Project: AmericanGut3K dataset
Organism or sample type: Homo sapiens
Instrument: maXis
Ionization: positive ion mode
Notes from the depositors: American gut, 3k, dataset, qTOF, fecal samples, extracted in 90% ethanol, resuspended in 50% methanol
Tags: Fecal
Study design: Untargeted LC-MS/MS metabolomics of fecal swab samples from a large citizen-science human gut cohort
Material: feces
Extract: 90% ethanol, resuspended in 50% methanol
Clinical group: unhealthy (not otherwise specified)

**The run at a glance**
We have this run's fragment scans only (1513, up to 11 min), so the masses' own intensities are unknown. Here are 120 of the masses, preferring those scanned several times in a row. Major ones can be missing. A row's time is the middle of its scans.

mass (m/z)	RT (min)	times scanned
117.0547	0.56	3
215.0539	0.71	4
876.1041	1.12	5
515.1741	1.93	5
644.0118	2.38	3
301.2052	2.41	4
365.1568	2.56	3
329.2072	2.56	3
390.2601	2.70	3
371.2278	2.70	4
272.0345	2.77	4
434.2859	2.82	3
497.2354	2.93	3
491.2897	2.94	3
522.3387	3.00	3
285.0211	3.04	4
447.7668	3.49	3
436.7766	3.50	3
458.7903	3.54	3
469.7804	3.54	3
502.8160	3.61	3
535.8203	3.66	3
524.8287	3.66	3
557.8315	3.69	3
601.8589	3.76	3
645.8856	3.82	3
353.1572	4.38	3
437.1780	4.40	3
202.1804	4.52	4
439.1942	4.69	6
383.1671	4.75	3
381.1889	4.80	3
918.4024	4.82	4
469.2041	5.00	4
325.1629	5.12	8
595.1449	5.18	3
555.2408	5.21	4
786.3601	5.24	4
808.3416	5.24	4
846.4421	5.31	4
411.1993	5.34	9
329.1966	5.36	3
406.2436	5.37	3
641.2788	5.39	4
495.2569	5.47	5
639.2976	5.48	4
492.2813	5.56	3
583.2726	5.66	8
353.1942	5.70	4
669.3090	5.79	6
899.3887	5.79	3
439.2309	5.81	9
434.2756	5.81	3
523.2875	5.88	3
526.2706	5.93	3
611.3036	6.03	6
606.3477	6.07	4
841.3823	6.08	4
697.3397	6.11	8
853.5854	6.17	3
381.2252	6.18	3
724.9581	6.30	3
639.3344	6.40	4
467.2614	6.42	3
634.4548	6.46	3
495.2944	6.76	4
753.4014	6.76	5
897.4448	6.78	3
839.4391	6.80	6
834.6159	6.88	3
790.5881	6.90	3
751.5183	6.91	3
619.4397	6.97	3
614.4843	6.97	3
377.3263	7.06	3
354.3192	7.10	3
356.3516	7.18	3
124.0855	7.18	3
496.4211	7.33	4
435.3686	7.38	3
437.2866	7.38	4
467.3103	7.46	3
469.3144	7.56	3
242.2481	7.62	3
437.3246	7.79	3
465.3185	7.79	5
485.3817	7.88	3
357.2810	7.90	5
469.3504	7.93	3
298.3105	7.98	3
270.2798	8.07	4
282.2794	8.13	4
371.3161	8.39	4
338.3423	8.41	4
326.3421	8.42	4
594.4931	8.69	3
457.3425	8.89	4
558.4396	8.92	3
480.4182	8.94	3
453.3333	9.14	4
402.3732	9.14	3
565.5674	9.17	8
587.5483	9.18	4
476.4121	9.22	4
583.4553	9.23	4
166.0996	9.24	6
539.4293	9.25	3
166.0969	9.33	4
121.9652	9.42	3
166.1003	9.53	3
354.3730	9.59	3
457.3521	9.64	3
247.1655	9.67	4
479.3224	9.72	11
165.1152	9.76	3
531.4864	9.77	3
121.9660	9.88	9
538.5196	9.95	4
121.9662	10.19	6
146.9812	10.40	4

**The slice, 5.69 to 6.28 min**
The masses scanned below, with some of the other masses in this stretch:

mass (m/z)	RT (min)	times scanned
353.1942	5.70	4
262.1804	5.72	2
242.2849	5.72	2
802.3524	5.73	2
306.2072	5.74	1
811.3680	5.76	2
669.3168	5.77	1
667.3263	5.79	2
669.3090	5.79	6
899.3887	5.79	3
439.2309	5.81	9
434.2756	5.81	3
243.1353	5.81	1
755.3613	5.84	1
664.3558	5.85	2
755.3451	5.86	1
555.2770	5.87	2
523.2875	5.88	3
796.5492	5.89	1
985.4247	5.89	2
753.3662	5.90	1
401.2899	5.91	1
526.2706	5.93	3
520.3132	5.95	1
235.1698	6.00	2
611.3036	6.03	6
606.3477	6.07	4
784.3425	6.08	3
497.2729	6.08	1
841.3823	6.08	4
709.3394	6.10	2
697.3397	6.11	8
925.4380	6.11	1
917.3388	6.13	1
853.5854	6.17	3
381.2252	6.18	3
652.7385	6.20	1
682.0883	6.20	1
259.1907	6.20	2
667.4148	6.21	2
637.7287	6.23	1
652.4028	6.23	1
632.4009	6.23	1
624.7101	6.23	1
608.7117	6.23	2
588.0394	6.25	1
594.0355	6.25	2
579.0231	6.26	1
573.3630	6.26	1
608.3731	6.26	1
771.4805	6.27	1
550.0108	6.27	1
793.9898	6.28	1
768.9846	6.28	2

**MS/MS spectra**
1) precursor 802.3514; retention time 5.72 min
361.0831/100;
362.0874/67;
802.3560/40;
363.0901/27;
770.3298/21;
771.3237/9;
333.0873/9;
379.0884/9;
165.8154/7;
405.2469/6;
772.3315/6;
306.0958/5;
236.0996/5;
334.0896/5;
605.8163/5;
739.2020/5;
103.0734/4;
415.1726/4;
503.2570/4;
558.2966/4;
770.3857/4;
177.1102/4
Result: Ion formula probably C43H52N3O12+. (p = 0.58).
Assigned peaks: 306.0958 C15H16NO6+; 333.0873 C19H13N2O4+; 334.0896 C16H16NO7+; 362.0874 C17H16NO8+; 405.2469 C20H37O8+; 770.3298 C42H48N3O11+ (loss of CH4O); 802.3560 C43H52N3O12+ precursor

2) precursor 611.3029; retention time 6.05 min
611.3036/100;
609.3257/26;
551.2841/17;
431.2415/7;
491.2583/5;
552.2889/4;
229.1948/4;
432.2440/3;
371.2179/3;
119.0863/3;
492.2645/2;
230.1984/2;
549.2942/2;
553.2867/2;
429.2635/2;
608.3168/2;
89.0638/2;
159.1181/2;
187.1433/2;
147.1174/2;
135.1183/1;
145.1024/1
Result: Ion formula probably C29H48NaO12+. This scan alone may not settle the call. (p = 0.79).
Assigned peaks: 119.0863 C9H11+; 147.1174 C11H15+; 229.1948 C17H25+; 371.2179 C21H32NaO4+; 429.2635 C26H37O5+; 431.2415 C23H36NaO6+; 491.2583 C25H40NaO8+; 611.3036 C29H48NaO12+ precursor

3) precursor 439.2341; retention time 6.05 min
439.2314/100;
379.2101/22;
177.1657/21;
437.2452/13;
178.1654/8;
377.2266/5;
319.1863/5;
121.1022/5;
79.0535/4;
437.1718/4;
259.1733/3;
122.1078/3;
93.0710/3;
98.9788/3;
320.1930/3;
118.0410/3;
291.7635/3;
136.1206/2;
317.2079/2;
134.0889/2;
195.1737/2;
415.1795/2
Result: Fragments with one fitting formula: 79.0535 C6H7+.

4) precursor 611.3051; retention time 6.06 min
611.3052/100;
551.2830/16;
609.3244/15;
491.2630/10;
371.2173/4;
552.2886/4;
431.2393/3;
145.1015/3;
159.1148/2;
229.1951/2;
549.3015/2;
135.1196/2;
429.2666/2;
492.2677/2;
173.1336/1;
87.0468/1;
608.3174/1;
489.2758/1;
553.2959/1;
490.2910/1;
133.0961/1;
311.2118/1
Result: Ion formula probably C29H48NaO12+. This scan alone may not settle the call. (p = 0.77).
Assigned peaks: 145.1015 C11H13+; 229.1951 C17H25+; 371.2173 C21H32NaO4+; 429.2666 C19H41O10+; 431.2393 C23H36NaO6+; 549.3015 C28H46NaO9+ (loss of CH2O3); 553.2959 C27H46NaO10+ (loss of C2H2O2); 611.3052 C29H48NaO12+ precursor

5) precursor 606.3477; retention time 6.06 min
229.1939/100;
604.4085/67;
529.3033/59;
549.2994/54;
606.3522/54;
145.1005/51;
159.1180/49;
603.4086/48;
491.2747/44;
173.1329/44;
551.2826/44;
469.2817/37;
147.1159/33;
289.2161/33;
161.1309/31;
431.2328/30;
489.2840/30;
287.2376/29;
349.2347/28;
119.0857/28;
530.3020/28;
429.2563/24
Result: Fragments with one fitting formula: 173.1329 C13H17+, 147.1159 C11H15+, 145.1005 C11H13+, 119.0857 C9H11+.

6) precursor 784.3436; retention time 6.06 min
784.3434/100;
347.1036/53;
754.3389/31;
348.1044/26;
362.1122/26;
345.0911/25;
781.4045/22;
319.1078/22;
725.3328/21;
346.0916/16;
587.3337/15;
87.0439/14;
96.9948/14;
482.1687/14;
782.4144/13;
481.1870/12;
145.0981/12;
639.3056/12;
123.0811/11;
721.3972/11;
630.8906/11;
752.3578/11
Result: Fragments with one fitting formula: 123.0811 C8H11O+, 87.0439 C4H7O2+.

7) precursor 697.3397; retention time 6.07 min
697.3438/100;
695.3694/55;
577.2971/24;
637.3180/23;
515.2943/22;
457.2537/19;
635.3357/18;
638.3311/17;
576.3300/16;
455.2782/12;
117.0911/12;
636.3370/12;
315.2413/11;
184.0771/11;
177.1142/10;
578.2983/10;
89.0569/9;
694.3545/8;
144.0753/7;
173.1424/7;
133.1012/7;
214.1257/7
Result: Ion formula probably C33H54NaO14+. This scan alone may not settle the call. (p = 0.81).
Assigned peaks: 117.0911 C6H13O2+; 133.1012 C10H13+; 455.2782 C26H40NaO5+; 457.2537 C25H38NaO6+; 515.2943 C28H44NaO7+; 576.3300 C32H48O9+•; 635.3357 C32H52NaO11+ (loss of CH2O3); 636.3370 C30H52O14+•; 637.3180 C31H50NaO12+ (loss of C2H4O2); 638.3311 C33H50O12+•; 697.3438 C33H54NaO14+ precursor

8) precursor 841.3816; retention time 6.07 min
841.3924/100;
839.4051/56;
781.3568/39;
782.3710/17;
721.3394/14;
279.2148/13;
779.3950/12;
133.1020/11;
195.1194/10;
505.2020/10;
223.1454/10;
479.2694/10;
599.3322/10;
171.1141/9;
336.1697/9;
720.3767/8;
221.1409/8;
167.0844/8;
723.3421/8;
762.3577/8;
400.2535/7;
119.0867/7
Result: Ion formula probably C41H54N8NaO10+. This scan alone may not settle the call. (p = 0.64).
Assigned peaks: 167.0844 C13H11+; 762.3577 C40H49N7NaO7+ (loss of CH5NO3); 841.3924 C41H54N8NaO10+ precursor

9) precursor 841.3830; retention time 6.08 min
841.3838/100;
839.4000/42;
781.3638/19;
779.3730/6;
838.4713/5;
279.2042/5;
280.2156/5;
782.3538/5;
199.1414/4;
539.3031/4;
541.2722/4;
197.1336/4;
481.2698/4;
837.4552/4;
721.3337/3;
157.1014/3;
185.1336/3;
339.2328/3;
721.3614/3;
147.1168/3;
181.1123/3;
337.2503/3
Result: Ion formula probably C41H54N8NaO10+. This scan alone may not settle the call.

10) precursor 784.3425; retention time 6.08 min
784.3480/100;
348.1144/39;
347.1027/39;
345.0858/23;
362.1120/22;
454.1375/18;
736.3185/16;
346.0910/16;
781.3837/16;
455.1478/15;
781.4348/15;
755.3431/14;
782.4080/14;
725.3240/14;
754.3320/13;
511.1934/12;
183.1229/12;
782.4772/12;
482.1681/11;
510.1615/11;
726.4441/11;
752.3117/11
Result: Precursor loses CH2O to 754.3320, CH4O to 752.3117.

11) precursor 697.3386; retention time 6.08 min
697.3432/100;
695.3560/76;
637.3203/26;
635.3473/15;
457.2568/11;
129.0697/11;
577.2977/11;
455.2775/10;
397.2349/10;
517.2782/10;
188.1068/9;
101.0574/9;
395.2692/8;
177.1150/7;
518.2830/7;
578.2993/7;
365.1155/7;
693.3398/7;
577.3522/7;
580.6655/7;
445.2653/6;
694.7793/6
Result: Ion formula probably C33H54NaO14+. This scan alone may not settle the call.

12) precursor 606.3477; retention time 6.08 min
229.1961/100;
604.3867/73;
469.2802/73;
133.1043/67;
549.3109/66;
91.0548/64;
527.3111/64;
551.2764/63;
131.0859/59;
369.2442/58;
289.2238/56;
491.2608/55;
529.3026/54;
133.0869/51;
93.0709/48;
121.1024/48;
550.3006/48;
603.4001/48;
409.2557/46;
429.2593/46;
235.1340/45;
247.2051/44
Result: Ion formula probably C29H52NO12+.

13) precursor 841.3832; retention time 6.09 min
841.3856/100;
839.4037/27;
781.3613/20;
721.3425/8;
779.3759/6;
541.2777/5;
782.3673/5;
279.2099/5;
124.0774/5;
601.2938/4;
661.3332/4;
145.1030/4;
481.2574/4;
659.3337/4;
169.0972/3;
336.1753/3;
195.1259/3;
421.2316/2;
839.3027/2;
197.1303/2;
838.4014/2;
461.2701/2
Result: Ion formula probably C41H54N8NaO10+. This scan alone may not settle the call. (p = 0.74).
Assigned peaks: 169.0972 C8H13N2O2+; 195.1259 C11H17NO2+•; 279.2099 C21H27+; 781.3613 C39H50N8NaO8+ (loss of C2H4O2); 841.3856 C41H54N8NaO10+ precursor

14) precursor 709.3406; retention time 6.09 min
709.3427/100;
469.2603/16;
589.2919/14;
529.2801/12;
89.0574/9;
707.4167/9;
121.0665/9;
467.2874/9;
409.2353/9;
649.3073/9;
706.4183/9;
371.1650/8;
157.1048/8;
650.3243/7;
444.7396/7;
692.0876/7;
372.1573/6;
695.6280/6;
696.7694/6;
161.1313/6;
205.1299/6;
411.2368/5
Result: Ion formula probably C34H54NaO14+. This scan alone may not settle the call.

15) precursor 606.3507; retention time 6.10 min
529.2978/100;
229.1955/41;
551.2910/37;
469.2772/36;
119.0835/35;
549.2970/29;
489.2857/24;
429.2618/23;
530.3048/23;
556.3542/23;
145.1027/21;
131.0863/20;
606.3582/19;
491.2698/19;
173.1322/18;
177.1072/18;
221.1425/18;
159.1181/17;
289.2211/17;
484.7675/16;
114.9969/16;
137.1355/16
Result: Ion formula probably C29H52NO12+. This scan alone may not settle the call. (p = 0.74).
Assigned peaks: 173.1322 C13H17+; 229.1955 C17H25+; 429.2618 C26H37O5+; 469.2772 C25H41O8+; 489.2857 C28H41O7+; 491.2698 C23H41NO10+•; 529.2978 C27H45O10+ (loss of C2H7NO2); 530.3048 C27H46O10+•; 551.2910 C25H45NO12+•

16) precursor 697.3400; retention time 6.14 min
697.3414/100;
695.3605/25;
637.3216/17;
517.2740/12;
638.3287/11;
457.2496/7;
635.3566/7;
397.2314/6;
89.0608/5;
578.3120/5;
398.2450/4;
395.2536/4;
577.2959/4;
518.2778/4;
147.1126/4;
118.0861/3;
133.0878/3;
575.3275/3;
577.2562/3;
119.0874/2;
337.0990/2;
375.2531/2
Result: Ion formula probably C33H54NaO14+. This scan alone may not settle the call.

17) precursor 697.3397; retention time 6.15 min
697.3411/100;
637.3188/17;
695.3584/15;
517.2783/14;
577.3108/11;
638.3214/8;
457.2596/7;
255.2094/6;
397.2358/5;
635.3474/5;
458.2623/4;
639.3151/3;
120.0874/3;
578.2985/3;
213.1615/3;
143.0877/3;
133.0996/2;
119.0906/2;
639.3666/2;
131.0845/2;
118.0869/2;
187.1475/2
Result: Ion formula probably C33H54NaO14+. This scan alone may not settle the call.

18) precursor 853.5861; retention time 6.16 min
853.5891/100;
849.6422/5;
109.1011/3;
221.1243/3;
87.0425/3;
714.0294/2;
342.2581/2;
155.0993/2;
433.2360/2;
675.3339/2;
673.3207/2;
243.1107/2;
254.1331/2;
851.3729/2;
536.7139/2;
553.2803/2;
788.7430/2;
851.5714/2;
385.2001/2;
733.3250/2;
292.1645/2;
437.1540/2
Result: Ion formula probably C42H86NaO15+. This ion alone may not settle the call.

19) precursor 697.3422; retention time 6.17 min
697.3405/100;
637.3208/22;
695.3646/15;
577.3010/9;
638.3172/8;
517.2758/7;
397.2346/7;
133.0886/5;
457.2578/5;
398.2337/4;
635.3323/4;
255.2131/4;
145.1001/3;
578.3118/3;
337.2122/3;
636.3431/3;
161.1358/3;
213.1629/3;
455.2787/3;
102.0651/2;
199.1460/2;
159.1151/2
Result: Ion formula probably C33H54NaO14+. This scan alone may not settle the call. (p = 0.76).
Assigned peaks: 145.1001 C11H13+; 213.1629 C16H21+; 337.2122 C21H30NaO2+; 397.2346 C23H34NaO4+; 455.2787 C26H40NaO5+; 457.2578 C25H38NaO6+; 517.2758 C27H42NaO8+; 577.3010 C31H45O10+; 636.3431 C32H53NaO11+•; 697.3405 C33H54NaO14+ precursor

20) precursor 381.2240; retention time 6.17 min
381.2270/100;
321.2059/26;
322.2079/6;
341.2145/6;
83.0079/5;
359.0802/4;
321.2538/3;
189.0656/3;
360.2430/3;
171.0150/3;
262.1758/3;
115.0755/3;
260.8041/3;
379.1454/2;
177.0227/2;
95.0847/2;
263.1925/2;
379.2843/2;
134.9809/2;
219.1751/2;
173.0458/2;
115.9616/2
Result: Fragments with one fitting formula: 115.0755 C6H11O2+, 95.0847 C7H11+.

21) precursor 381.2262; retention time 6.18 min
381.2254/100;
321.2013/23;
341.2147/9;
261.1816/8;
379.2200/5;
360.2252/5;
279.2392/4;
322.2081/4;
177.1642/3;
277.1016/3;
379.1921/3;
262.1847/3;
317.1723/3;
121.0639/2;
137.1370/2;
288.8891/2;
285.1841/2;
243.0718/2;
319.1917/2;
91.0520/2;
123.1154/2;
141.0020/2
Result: Ion formula probably C19H34NaO6+. This scan alone may not settle the call.

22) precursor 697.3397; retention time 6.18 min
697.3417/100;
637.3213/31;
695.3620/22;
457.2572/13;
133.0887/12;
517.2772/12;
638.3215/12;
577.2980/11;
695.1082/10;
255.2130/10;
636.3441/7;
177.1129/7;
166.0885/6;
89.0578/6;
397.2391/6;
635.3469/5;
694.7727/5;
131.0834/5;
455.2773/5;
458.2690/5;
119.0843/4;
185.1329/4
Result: Ion formula probably C33H54NaO14+. This scan alone may not settle the call. (p = 0.80).
Assigned peaks: 119.0843 C9H11+; 177.1129 C8H17O4+; 185.1329 C14H17+; 455.2773 C26H40NaO5+; 457.2572 C25H38NaO6+; 517.2772 C27H42NaO8+; 636.3441 C32H53NaO11+•; 697.3417 C33H54NaO14+ precursor

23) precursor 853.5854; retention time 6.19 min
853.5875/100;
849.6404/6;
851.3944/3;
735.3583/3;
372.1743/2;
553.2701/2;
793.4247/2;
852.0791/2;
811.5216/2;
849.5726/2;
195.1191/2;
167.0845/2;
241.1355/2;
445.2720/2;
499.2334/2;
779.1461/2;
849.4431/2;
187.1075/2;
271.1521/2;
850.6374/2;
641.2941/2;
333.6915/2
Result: Ion formula probably C42H86NaO15+. This ion alone may not settle the call.

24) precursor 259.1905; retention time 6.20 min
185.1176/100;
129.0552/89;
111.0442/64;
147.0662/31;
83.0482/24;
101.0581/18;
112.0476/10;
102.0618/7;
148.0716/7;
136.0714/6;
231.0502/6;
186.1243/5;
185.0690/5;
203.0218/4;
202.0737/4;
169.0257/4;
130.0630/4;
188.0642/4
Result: [M+H]+ of C14H26O4, probably dibutyladipate, CCCCOC(=O)CCCCC(=O)OCCCC. (p = 0.76). Class: Fatty Acyls.
Chance of each structure for C14H26O4 [M+H]+: dibutyladipate, CCCCOC(=O)CCCCC(=O)OCCCC: 0.76; Diisobutyl adipate, CC(C)COC(=O)CCCCC(=O)OCC(C)C: 0.06; none of these: 0.18
Assigned peaks: 83.0482 C5H7O+; 111.0442 C6H7O2+; 129.0552 C6H9O3+; 185.1176 C10H17O3+ (loss of C4H10O)

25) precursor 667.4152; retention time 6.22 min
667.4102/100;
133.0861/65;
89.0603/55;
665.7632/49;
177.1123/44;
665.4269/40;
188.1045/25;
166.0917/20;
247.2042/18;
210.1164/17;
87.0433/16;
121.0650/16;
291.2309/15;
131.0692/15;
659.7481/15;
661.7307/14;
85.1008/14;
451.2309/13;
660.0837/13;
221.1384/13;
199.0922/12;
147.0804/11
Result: Fragments with one fitting formula: 133.0861 C6H13O3+, 121.0650 C8H9O+, 89.0603 C4H9O2+, 87.0433 C4H7O2+, 85.1008 C6H13+. Possible markers: 133.0861 (polyethylene glycol unit), 89.0603 (polyethylene glycol unit).

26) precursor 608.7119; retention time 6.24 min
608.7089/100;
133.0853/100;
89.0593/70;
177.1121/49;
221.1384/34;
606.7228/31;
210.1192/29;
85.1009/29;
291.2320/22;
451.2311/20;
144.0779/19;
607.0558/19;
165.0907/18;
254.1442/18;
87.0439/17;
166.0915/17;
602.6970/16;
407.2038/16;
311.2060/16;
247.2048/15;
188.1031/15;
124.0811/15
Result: Fragments with one fitting formula: 89.0593 C4H9O2+, 87.0439 C4H7O2+, 85.1009 C6H13+. Possible markers: 89.0593 (polyethylene glycol unit).

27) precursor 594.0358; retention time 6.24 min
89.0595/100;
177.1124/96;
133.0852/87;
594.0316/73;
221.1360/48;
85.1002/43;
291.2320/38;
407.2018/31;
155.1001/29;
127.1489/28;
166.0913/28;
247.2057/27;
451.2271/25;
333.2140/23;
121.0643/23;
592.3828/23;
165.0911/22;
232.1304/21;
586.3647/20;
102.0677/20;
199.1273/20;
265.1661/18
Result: Fragments with one fitting formula: 89.0595 C4H9O2+, 85.1002 C6H13+. Possible markers: 89.0595 (polyethylene glycol unit).

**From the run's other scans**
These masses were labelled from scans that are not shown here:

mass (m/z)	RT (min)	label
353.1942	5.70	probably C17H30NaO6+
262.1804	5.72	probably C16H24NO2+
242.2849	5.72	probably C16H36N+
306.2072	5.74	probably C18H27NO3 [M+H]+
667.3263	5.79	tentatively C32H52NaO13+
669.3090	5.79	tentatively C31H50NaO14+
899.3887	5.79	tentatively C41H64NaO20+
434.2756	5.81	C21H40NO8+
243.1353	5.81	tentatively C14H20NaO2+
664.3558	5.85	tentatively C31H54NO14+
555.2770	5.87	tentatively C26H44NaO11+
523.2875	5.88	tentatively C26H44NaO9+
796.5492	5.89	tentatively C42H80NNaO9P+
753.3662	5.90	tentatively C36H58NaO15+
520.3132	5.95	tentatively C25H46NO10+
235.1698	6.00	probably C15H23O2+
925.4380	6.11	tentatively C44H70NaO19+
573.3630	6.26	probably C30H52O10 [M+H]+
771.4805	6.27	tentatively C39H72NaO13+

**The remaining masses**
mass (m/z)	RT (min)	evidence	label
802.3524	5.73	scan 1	tentatively C43H52N3O12+
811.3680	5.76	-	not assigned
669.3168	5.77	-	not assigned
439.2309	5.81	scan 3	not assigned
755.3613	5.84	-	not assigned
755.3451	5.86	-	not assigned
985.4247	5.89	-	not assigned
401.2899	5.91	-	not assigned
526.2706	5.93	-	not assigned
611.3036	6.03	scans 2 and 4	tentatively C29H48NaO12+
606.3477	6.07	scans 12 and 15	tentatively C29H52NO12+
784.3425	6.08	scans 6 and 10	not assigned
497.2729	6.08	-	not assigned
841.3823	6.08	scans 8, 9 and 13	tentatively C41H54N8NaO10+
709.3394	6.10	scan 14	tentatively C34H54NaO14+
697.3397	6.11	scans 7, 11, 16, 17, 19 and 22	tentatively C33H54NaO14+
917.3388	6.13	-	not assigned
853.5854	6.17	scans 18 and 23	tentatively C42H86NaO15+
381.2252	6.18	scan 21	tentatively C19H34NaO6+
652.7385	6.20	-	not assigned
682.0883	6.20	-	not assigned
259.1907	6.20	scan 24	likely dibutyladipate, C14H26O4 [M+H]+, usually a lab contaminant
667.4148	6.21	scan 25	not assigned
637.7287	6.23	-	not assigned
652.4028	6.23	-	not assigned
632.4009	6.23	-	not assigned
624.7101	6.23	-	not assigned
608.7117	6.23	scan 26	not assigned
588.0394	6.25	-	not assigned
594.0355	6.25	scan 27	not assigned
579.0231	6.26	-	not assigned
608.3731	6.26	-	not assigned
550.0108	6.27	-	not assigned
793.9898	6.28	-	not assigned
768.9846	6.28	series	probably a PEG-type polymer or detergent, in a series 44.026 Da apart in neutral mass